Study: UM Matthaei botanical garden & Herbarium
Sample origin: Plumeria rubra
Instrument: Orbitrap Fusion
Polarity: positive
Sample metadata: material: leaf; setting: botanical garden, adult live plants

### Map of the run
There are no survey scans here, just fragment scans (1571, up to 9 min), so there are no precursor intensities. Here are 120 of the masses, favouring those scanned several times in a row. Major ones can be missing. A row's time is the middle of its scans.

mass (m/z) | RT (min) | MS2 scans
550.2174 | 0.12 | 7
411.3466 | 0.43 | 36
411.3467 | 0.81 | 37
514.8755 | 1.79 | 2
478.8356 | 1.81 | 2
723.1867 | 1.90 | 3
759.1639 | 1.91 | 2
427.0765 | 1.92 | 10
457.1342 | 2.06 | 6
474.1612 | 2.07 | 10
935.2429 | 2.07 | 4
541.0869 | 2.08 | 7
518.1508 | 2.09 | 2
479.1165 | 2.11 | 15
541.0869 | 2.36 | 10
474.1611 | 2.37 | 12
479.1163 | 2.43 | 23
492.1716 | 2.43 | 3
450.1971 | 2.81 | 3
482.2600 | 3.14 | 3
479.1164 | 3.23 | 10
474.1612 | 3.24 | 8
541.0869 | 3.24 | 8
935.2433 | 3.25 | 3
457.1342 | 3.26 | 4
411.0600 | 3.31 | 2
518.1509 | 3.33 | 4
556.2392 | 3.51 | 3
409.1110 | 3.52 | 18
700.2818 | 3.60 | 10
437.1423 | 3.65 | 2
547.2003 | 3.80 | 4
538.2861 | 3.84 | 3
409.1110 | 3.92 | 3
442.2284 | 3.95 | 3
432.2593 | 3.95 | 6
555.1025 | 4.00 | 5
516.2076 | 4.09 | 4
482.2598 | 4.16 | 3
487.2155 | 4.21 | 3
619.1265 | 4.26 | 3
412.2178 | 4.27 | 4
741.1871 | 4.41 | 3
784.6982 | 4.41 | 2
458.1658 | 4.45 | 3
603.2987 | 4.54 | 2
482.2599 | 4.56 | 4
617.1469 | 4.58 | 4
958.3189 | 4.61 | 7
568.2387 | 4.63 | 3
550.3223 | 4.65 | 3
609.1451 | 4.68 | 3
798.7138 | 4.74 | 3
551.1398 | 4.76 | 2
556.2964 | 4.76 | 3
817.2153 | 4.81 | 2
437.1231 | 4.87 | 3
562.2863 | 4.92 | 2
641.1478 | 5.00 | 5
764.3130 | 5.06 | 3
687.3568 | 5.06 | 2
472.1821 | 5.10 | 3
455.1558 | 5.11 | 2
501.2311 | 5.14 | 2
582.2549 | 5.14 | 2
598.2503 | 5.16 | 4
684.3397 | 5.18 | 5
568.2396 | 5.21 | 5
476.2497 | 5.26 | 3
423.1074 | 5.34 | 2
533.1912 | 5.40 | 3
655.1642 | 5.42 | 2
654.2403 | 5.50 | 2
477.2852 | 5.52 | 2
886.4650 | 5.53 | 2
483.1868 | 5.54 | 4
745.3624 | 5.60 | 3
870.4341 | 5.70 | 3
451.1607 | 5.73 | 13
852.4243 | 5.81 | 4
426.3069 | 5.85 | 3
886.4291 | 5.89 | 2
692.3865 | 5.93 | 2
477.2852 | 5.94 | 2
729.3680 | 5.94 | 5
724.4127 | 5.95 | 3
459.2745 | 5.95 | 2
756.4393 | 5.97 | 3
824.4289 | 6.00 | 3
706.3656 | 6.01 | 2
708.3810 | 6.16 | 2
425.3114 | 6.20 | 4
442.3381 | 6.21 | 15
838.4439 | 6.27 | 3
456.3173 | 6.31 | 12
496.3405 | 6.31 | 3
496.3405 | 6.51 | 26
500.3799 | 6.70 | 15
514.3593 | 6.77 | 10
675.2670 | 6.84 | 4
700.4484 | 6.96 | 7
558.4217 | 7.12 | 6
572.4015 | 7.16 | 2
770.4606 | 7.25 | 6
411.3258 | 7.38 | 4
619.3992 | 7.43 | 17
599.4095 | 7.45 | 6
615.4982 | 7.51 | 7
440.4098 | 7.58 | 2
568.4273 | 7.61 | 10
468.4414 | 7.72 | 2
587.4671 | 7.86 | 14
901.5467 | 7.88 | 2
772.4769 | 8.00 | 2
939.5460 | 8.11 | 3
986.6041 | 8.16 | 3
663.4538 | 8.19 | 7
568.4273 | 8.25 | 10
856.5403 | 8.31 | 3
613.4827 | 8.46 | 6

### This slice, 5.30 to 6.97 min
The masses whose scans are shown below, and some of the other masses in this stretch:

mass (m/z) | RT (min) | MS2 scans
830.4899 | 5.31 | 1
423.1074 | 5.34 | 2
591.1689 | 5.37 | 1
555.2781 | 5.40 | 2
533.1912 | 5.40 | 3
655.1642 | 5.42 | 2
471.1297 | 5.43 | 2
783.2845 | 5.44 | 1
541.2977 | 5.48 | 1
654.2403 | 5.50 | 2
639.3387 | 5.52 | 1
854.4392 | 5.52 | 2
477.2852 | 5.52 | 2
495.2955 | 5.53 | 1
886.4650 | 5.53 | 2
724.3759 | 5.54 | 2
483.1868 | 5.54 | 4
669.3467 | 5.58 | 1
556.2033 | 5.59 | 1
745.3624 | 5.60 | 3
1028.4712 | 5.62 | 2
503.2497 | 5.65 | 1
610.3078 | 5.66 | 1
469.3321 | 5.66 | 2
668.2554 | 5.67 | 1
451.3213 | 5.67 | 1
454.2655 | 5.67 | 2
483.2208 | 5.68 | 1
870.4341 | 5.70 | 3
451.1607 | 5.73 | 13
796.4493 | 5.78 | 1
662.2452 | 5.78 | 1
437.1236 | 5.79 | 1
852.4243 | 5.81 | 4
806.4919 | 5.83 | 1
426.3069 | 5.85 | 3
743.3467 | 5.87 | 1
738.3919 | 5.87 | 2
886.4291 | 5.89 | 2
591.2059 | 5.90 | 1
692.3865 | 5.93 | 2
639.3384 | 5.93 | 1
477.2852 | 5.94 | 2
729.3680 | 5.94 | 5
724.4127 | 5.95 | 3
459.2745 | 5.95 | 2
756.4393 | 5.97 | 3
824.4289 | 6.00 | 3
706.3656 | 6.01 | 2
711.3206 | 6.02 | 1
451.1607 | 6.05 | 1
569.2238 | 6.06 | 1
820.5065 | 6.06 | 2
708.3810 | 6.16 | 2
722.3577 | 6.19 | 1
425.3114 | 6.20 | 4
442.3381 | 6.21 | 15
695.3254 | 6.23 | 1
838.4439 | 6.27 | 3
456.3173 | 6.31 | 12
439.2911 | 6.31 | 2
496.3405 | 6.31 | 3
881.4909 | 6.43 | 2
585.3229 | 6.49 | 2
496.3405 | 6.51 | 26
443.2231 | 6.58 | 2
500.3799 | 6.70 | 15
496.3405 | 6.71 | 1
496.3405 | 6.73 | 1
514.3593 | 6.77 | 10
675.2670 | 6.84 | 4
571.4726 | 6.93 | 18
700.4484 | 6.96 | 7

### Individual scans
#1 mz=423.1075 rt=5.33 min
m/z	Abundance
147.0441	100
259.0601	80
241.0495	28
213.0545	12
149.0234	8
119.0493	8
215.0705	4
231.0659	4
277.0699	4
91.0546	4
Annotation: Ion formula C23H19O8+; adduct and structure open.
Assigned peaks:
- 119.0493 C8H7O+
- 147.0441 C9H7O2+
- 149.0234 C8H5O3+
- 213.0545 C13H9O3+
- 215.0705 C13H11O3+
- 241.0495 C14H9O4+
- 259.0601 C14H11O5+

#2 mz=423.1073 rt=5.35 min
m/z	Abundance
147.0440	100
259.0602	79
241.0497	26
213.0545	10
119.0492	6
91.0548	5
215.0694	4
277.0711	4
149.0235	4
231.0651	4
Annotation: Ion formula C23H19O8+; adduct and structure open.
Assigned peaks:
- 91.0548 C7H7+
- 119.0492 C8H7O+
- 147.0440 C9H7O2+
- 149.0235 C8H5O3+
- 213.0545 C13H9O3+
- 231.0651 C13H11O4+
- 241.0497 C14H9O4+
- 259.0602 C14H11O5+
- 277.0711 C14H13O6+

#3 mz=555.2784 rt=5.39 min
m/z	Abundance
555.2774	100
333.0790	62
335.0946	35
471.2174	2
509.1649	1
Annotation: Ion C26H44NaO11+, likely [M+Na]+ of C26H44O11; structure open. Likely class: Prenol lipids.
Assigned peaks:
- 333.0790 C11H18NaO10+
- 335.0946 C11H20NaO10+
- 555.2774 C26H44NaO11+ (precursor)

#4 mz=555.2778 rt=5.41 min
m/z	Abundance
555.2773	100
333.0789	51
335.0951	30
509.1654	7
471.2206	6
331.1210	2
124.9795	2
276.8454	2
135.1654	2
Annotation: Ion C26H44NaO11+, likely [M+Na]+ of C26H44O11; structure open. Likely class: Prenol lipids.
Assigned peaks:
- 333.0789 C11H18NaO10+
- 335.0951 C11H20NaO10+
- 471.2206 C21H36NaO10+
- 555.2773 C26H44NaO11+ (precursor)

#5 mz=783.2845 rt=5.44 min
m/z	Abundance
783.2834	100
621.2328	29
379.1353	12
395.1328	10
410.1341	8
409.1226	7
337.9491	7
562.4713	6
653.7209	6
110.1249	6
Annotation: Ion C38H48NaO16+, likely [M+Na]+ of C38H48O16; structure open.
Possible structures for C38H48O16 [M+Na]+ (probability):
- COc1cc(C2OCC3C(c4cc(OC)c(OC(C)C(O)c5cc(OC)c(OC6OC(CO)C(O)C(O)C6O)c(OC)c5)c(OC)c4)OCC23)ccc1O (in silico), p=6%
- COc1cc(C2OCC3C(c4cc(OC)c(OC(CO)C(OC)c5ccc(OC6OC(CO)C(O)C(O)C6O)c(OC)c5)c(OC)c4)OCC23)ccc1O (in silico), p=6%
- COc1cc(C(OC)C(CO)Oc2c(OC)cc(C3Oc4c(OC)cc(C=CCO)cc4C3CO)cc2OC)ccc1OC1OC(CO)C(O)C(O)C1O (in silico), p=4%
- not listed, p=84%
Assigned peaks:
- 395.1328 C17H24NaO9+
- 409.1226 C30H17O2+
- 410.1341 C21H23NaO7+•
- 783.2834 C38H48NaO16+ (precursor)

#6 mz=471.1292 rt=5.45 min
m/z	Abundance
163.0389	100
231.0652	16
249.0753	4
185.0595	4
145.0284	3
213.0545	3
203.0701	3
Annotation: Best ion formula, uncertain: C24H23O10+.
Assigned peaks:
- 163.0389 C9H7O3+
- 231.0652 C13H11O4+

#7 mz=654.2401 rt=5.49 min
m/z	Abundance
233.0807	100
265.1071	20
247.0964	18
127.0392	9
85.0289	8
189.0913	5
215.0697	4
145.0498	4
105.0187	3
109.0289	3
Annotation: Ion formula C30H40NO15+; adduct and structure open. Likely class: Lignan glycosides.
Assigned peaks:
- 85.0289 C4H5O2+
- 127.0392 C6H7O3+
- 189.0913 C12H13O2+
- 215.0697 C13H11O3+
- 233.0807 C13H13O4+
- 247.0964 C14H15O4+
- 265.1071 C14H17O5+

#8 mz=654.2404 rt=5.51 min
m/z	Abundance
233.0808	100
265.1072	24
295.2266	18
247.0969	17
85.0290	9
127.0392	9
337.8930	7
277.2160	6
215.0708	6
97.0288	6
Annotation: Ion formula C30H40NO15+; adduct and structure open.
Assigned peaks:
- 85.0290 C4H5O2+
- 97.0288 C5H5O2+
- 127.0392 C6H7O3+
- 215.0708 C13H11O3+
- 233.0808 C13H13O4+
- 247.0969 C14H15O4+
- 265.1072 C14H17O5+
- 277.2160 C18H29O2+
- 295.2266 C18H31O3+

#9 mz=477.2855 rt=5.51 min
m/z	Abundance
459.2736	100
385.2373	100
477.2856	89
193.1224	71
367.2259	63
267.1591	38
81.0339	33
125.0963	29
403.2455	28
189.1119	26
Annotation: Ion formula C27H41O7+; adduct and structure open.
Assigned peaks:
- 81.0339 C5H5O+
- 125.0963 C8H13O+
- 189.1119 C9H17O4+
- 193.1224 C12H17O2+
- 267.1591 C15H23O4+
- 385.2373 C24H33O4+
- 459.2736 C27H39O6+
- 477.2856 C27H41O7+ (precursor)

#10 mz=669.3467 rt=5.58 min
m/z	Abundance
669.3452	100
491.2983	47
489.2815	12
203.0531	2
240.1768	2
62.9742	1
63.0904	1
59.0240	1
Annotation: Ion C32H54NaO13+, likely [M+Na]+ of C32H54O13; structure open. Likely class: Prenol lipids.
Possible structures for C32H54O13 [M+Na]+ (probability):
- Lyciumoside VIII, C=CC(C)(CCC=C(C)CCC=C(C)C(O)CC=C(C)COC1OC(CO)C(O)C(O)C1O)OC1OC(CO)C(O)C(O)C1O, p=10%
- not listed, p=90%
Assigned peaks:
- 203.0531 C6H12NaO6+
- 489.2815 C26H42NaO7+
- 491.2983 C26H44NaO7+
- 669.3452 C32H54NaO13+ (precursor)

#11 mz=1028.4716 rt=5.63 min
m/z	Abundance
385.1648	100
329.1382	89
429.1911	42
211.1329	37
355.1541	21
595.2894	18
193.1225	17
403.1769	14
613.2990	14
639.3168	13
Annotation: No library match. No formula scored well.

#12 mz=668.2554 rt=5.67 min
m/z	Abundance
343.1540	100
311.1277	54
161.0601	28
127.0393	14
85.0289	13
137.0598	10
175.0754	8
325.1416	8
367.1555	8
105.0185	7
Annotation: Ion C31H42NO15+, likely [M+NH4]+ of C31H38O15; structure open.
Assigned peaks:
- 85.0289 C4H5O2+
- 105.0185 C3H5O4+
- 127.0393 C6H7O3+
- 137.0598 C8H9O2+
- 161.0601 C10H9O2+
- 175.0754 C11H11O2+
- 311.1277 C19H19O4+
- 343.1540 C20H23O5+

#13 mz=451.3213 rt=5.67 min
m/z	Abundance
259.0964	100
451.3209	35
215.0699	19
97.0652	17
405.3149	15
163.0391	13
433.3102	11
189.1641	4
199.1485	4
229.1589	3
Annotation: Ion formula C30H43O3+; adduct and structure open.

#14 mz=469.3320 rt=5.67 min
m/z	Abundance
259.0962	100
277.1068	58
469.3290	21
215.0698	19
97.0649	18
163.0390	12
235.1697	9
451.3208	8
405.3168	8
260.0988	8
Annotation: Ion formula C30H45O4+; adduct and structure open.
Possible structures (probability):
- 3-oxoglycyrrhetinic acid, CC1(C(=O)O)CCC2(C)CCC3(C)C(=CC(=O)C4C5(C)CCC(=O)C(C)(C)C5CCC43C)C2C1 as [M+H]+, p=15%
- CC1CCC2(C(=O)O)CCC3(C)C(=CCC4C5(C)CCC(=O)C(C)(CO)C5CCC43C)C2C1(C)O as [M+H-H2O]+, p=5%
- Liquidambaric lactone, CC1(C)CCC23CCC4(C)C5(C)CCC6C(C)(C)C(=O)CCC6(C)C5C5OC5C4(OC2=O)C3C1 as [M+H]+, p=4%
- 1-oxo-3beta,23-dihydroxyolean-12-en-28-oic acid, CC1(C)CCC2(C(=O)O)CCC3(C)C(=CCC4C5(C)C(=O)CC(O)C(C)(CO)C5CCC43C)C2C1 as [M+H-H2O]+, p=4%
- not listed, p=72%
Assigned peaks:
- 97.0649 C6H9O+
- 163.0390 C9H7O3+
- 215.0698 C13H11O3+
- 235.1697 C15H23O2+
- 259.0962 C15H15O4+
- 451.3208 C30H43O3+
- 469.3290 C30H45O4+ (precursor)

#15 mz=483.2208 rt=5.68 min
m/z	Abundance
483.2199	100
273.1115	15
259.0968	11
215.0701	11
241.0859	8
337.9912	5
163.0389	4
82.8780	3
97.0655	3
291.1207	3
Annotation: Ion C22H36NaO10+, likely [M+Na]+ of C22H36O10; structure open. A better scan would help confirm this.
Assigned peaks:
- 97.0655 C6H9O+
- 163.0389 C9H7O3+
- 215.0701 C13H11O3+
- 241.0859 C15H13O3+
- 259.0968 C15H15O4+
- 291.1207 C14H20NaO5+
- 483.2199 C22H36NaO10+ (precursor)

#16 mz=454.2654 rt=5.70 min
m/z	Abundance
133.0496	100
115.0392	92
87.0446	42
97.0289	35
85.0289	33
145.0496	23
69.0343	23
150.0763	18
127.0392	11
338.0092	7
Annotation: Ion C20H40NO10+, likely [M+NH4]+ of C20H36O10; structure open. Likely class: Fatty Acyls.
Assigned peaks:
- 69.0343 C4H5O+
- 85.0289 C4H5O2+
- 87.0446 C4H7O2+
- 97.0289 C5H5O2+
- 115.0392 C5H7O3+
- 127.0392 C6H7O3+
- 133.0496 C5H9O4+
- 145.0496 C6H9O4+
- 150.0763 C5H12NO4+

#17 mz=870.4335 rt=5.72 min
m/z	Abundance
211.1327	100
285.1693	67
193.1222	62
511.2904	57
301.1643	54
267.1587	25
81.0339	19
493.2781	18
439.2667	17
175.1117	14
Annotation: Best ion formula, uncertain: C39H68NO20+.
Assigned peaks:
- 81.0339 C5H5O+
- 175.1117 C12H15O+
- 193.1222 C12H17O2+
- 211.1327 C12H19O3+
- 267.1587 C15H23O4+
- 285.1693 C15H25O5+
- 301.1643 C15H25O6+
- 511.2904 C27H43O9+

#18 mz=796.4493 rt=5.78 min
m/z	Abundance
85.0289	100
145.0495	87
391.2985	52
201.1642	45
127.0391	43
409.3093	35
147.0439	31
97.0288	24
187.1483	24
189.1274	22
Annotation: Best ion formula, uncertain: C41H66NO14+.
Assigned peaks:
- 85.0289 C4H5O2+
- 97.0288 C5H5O2+
- 127.0391 C6H7O3+
- 145.0495 C6H9O4+
- 147.0439 C9H7O2+
- 187.1483 C14H19+
- 189.1274 C13H17O+
- 201.1642 C15H21+

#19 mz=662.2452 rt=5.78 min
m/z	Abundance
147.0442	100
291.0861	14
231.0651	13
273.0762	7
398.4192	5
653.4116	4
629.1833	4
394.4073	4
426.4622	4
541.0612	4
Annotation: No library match. Candidate ion formulas, none certain: C32H40NO14+, score 0.51. If right, neutral C32H36O14, [M+NH4]+. If C32H40NO14+: assigned product ions: 291.0861 C15H15O6+, 273.0762 C15H13O5+, 231.0651 C13H11O4+, 147.0442 C9H7O2+.

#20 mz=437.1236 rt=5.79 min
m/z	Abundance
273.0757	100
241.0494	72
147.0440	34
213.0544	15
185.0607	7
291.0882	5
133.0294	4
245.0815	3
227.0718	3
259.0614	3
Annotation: Ion C24H21O8+, likely [M+H]+ of C24H20O8; structure open.
Assigned peaks:
- 147.0440 C9H7O2+
- 185.0607 C12H9O2+
- 213.0544 C13H9O3+
- 241.0494 C14H9O4+
- 273.0757 C15H13O5+

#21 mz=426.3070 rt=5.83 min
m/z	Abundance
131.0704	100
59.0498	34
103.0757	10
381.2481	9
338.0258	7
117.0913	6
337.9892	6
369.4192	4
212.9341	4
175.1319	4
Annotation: Best ion formula, uncertain: C20H44NO8+.
Assigned peaks:
- 59.0498 C3H7O+
- 103.0757 C5H11O2+
- 117.0913 C6H13O2+
- 131.0704 C6H11O3+
- 381.2481 C18H37O8+

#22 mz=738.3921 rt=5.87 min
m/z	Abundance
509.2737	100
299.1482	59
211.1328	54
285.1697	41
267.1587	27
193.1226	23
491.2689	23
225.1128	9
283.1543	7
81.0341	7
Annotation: Best ion formula, uncertain: C34H60NO16+.
Assigned peaks:
- 81.0341 C5H5O+
- 193.1226 C12H17O2+
- 211.1328 C12H19O3+
- 225.1128 C12H17O4+
- 267.1587 C15H23O4+
- 283.1543 C15H23O5+
- 285.1697 C15H25O5+
- 299.1482 C15H23O6+
- 491.2689 C20H43O13+

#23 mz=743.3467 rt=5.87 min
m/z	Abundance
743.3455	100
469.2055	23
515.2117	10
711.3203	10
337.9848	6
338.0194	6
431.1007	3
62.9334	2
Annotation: Best ion formula, uncertain: C34H56NaO16+.
Assigned peaks:
- 431.1007 C12H24NaO15+
- 469.2055 C21H34NaO10+
- 711.3203 C33H52NaO15+
- 743.3455 C34H56NaO16+ (precursor)

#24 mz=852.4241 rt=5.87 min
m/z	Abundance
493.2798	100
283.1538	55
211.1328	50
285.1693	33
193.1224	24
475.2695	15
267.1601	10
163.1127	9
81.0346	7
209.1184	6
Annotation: Ion C39H66NO19+, likely [M+NH4]+ of C39H62O19; structure open.
Assigned peaks:
- 163.1127 C11H15O+
- 193.1224 C12H17O2+
- 209.1184 C12H17O3+
- 211.1328 C12H19O3+
- 267.1601 C15H23O4+
- 283.1538 C15H23O5+
- 285.1693 C15H25O5+
- 475.2695 C27H39O7+
- 493.2798 C27H41O8+

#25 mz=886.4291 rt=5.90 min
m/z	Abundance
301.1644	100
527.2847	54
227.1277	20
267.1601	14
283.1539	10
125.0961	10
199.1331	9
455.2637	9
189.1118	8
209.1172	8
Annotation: Best ion formula, uncertain: C39H68NO21+.
Assigned peaks:
- 125.0961 C8H13O+
- 189.1118 C9H17O4+
- 199.1331 C11H19O3+
- 209.1172 C12H17O3+
- 227.1277 C12H19O4+
- 267.1601 C15H23O4+
- 283.1539 C15H23O5+
- 301.1644 C15H25O6+
- 455.2637 C24H39O8+
- 527.2847 C27H43O10+

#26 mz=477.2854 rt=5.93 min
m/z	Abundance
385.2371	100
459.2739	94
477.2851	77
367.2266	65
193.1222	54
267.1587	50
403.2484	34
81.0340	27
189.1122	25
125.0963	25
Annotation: Ion formula C27H41O7+; adduct and structure open.
Assigned peaks:
- 81.0340 C5H5O+
- 125.0963 C8H13O+
- 189.1122 C9H17O4+
- 193.1222 C12H17O2+
- 267.1587 C15H23O4+
- 367.2266 C24H31O3+
- 385.2371 C24H33O4+
- 403.2484 C24H35O5+
- 459.2739 C27H39O6+
- 477.2851 C27H41O7+ (precursor)

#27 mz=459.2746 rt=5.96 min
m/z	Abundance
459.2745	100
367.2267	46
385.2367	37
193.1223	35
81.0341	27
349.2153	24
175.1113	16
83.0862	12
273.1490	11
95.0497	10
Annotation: Ion formula C27H39O6+; adduct and structure open.
Assigned peaks:
- 81.0341 C5H5O+
- 83.0862 C6H11+
- 95.0497 C6H7O+
- 175.1113 C12H15O+
- 193.1223 C12H17O2+
- 273.1490 C17H21O3+
- 367.2267 C24H31O3+
- 385.2367 C24H33O4+
- 459.2745 C27H39O6+ (precursor)

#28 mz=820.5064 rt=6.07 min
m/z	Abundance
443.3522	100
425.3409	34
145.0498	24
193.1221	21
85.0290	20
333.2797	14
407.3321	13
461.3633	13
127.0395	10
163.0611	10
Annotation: Ion C41H74NO15+, likely [M+NH4]+ of C41H70O15; structure open.
Assigned peaks:
- 85.0290 C4H5O2+
- 127.0395 C6H7O3+
- 145.0498 C6H9O4+
- 163.0611 C6H11O5+
- 193.1221 C12H17O2+
- 333.2797 C22H37O2+
- 407.3321 C29H43O+
- 425.3409 C29H45O2+
- 443.3522 C29H47O3+
- 461.3633 C29H49O4+

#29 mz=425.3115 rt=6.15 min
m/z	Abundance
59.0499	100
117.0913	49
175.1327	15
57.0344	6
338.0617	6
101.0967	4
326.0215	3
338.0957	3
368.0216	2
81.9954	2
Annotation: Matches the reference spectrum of PPG (7). Formula C21H44O8, ion [M+H]+, structure CC(O)COC(C)COC(C)COC(C)COC(C)COC(C)COC(C)CO. Isomers are not excluded. Class: Organic oxygen compounds > Organooxygen compounds.
Assigned peaks:
- 57.0344 C3H5O+
- 59.0499 C3H7O+
- 117.0913 C6H13O2+
- 175.1327 C9H19O3+

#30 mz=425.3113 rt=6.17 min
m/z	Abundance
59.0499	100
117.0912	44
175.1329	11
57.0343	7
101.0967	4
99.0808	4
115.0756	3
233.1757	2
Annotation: Level 2: PPG (7) | C21H44O8 | [M+H]+ | CC(O)COC(C)COC(C)COC(C)COC(C)COC(C)COC(C)CO No standard was run, so an isomer is possible. Compound class: Organooxygen compounds.
Assigned peaks:
- 57.0343 C3H5O+
- 59.0499 C3H7O+
- 99.0808 C6H11O+
- 115.0756 C6H11O2+
- 117.0912 C6H13O2+
- 175.1329 C9H19O3+
- 233.1757 C12H25O4+

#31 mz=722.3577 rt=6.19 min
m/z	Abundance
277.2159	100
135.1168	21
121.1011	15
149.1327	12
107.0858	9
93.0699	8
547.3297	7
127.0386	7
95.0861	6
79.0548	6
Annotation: Ion formula C31H57NNaO16+; adduct and structure open. Another ion of the same compound would help confirm this.
Assigned peaks:
- 79.0548 C6H7+
- 93.0699 C7H9+
- 95.0861 C7H11+
- 107.0858 C8H11+
- 121.1011 C9H13+
- 127.0386 C6H7O3+
- 135.1168 C10H15+
- 149.1327 C11H17+
- 277.2159 C18H29O2+

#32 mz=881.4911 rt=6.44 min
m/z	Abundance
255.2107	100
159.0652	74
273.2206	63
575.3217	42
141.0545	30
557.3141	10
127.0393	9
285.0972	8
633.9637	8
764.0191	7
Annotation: Best ion formula, uncertain: C46H73O16+. A better scan would help confirm this.
Assigned peaks:
- 127.0393 C6H7O3+
- 141.0545 C7H9O3+
- 159.0652 C7H11O4+
- 255.2107 C19H27+
- 273.2206 C19H29O+
- 285.0972 C13H17O7+
- 575.3217 C32H47O9+

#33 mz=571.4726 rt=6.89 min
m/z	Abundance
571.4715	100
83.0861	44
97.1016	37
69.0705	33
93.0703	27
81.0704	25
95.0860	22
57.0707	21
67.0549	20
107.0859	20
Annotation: Best ion formula, uncertain: C37H63O4+.
Assigned peaks:
- 57.0707 C4H9+
- 67.0549 C5H7+
- 69.0705 C5H9+
- 81.0704 C6H9+
- 83.0861 C6H11+
- 93.0703 C7H9+
- 95.0860 C7H11+
- 97.1016 C7H13+
- 107.0859 C8H11+
- 571.4715 C37H63O4+ (precursor)

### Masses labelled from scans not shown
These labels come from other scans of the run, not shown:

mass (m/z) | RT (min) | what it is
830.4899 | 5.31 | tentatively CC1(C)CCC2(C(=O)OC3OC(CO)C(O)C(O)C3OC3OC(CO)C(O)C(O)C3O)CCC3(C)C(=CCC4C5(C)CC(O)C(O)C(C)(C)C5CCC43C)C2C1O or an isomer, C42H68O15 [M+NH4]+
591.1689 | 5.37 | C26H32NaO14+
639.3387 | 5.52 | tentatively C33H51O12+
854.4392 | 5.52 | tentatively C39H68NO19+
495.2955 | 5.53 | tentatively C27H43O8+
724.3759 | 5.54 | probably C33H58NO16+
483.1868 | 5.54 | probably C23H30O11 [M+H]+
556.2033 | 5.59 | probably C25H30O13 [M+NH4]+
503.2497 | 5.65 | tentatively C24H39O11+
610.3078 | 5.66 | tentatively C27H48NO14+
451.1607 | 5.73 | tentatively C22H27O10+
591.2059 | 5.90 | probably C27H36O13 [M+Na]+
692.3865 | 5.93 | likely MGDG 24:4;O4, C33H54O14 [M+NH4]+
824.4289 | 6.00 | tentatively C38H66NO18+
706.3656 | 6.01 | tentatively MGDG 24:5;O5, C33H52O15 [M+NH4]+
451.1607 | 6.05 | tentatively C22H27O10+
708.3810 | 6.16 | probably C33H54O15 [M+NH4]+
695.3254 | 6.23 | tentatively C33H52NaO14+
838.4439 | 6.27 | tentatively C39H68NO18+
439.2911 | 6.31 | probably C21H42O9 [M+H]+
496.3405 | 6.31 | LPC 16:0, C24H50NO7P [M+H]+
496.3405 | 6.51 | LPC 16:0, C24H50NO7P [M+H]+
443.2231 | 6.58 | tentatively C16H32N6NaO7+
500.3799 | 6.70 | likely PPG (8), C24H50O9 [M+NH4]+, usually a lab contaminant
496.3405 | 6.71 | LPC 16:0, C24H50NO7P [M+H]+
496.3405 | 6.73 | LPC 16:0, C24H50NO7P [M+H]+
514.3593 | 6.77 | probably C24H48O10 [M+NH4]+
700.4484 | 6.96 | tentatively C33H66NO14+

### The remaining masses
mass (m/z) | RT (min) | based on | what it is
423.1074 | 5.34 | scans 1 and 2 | C23H19O8+
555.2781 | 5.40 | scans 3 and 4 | probably C26H44O11 [M+Na]+
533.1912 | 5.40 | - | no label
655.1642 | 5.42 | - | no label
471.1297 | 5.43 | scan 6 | tentatively C24H23O10+
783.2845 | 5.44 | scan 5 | probably C38H48O16 [M+Na]+
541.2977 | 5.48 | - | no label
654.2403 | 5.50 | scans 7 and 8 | C30H40NO15+
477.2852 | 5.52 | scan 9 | C27H41O7+
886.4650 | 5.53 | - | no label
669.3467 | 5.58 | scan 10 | probably C32H54O13 [M+Na]+
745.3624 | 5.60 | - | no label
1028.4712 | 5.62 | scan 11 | no label
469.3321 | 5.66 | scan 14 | C30H45O4+
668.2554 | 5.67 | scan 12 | probably C31H38O15 [M+NH4]+
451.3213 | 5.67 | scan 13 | probably C30H43O3+
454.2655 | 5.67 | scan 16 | probably C20H36O10 [M+NH4]+
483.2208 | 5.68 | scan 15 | probably C22H36O10 [M+Na]+
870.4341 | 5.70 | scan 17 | tentatively C39H68NO20+
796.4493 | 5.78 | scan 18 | tentatively C41H66NO14+
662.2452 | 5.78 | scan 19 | no label
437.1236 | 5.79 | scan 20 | probably C24H20O8 [M+H]+
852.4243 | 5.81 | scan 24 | probably C39H62O19 [M+NH4]+
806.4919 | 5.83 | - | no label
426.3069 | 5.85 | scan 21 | tentatively C20H44NO8+
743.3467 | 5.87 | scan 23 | tentatively C34H56NaO16+
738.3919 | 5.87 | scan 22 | tentatively C34H60NO16+
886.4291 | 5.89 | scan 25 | tentatively C39H68NO21+
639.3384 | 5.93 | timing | probably [M+H-2H2O]+ of the molecule that gives 692.3865 (likely MGDG 24:4;O4)
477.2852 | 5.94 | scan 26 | C27H41O7+
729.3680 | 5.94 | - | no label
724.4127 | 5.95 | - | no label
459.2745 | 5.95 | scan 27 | C27H39O6+
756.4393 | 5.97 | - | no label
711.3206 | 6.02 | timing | probably [M+Na]+ of the molecule that gives 706.3656 (tentatively MGDG 24:5;O5)
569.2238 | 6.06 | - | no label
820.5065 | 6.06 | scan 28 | probably C41H70O15 [M+NH4]+
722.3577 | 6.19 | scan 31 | probably C31H57NNaO16+
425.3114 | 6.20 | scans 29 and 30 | putatively PPG (7), C21H44O8 [M+H]+, usually a lab contaminant
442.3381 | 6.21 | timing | probably [M+NH4]+ of the molecule that gives 425.3114 (putatively PPG (7)), usually a lab contaminant
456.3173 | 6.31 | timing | probably [M+NH4]+ of the molecule that gives 439.2911 (C21H42O9)
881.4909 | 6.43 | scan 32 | tentatively C46H73O16+
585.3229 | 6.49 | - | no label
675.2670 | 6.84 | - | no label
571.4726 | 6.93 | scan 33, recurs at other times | tentatively C37H63O4+ (perhaps background, or a peak's tail)

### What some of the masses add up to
- At 5.93 min, 2 masses probably come from one molecule, likely MGDG 24:4;O4 (C33H54O14): 692.3865 [M+NH4]+ and 639.3384 [M+H-2H2O]+.
- At 6.01 min, 2 masses probably come from one molecule, tentatively MGDG 24:5;O5 (C33H52O15): 706.3656 [M+NH4]+ and 711.3206 [M+Na]+.
- At 6.20 min, 2 masses probably come from one molecule, putatively PPG (7) (C21H44O8), usually a lab contaminant: 425.3114 [M+H]+ and 442.3381 [M+NH4]+.
- At 6.31 min, 2 masses probably come from one molecule, C21H42O9: 439.2911 [M+H]+ and 456.3173 [M+NH4]+.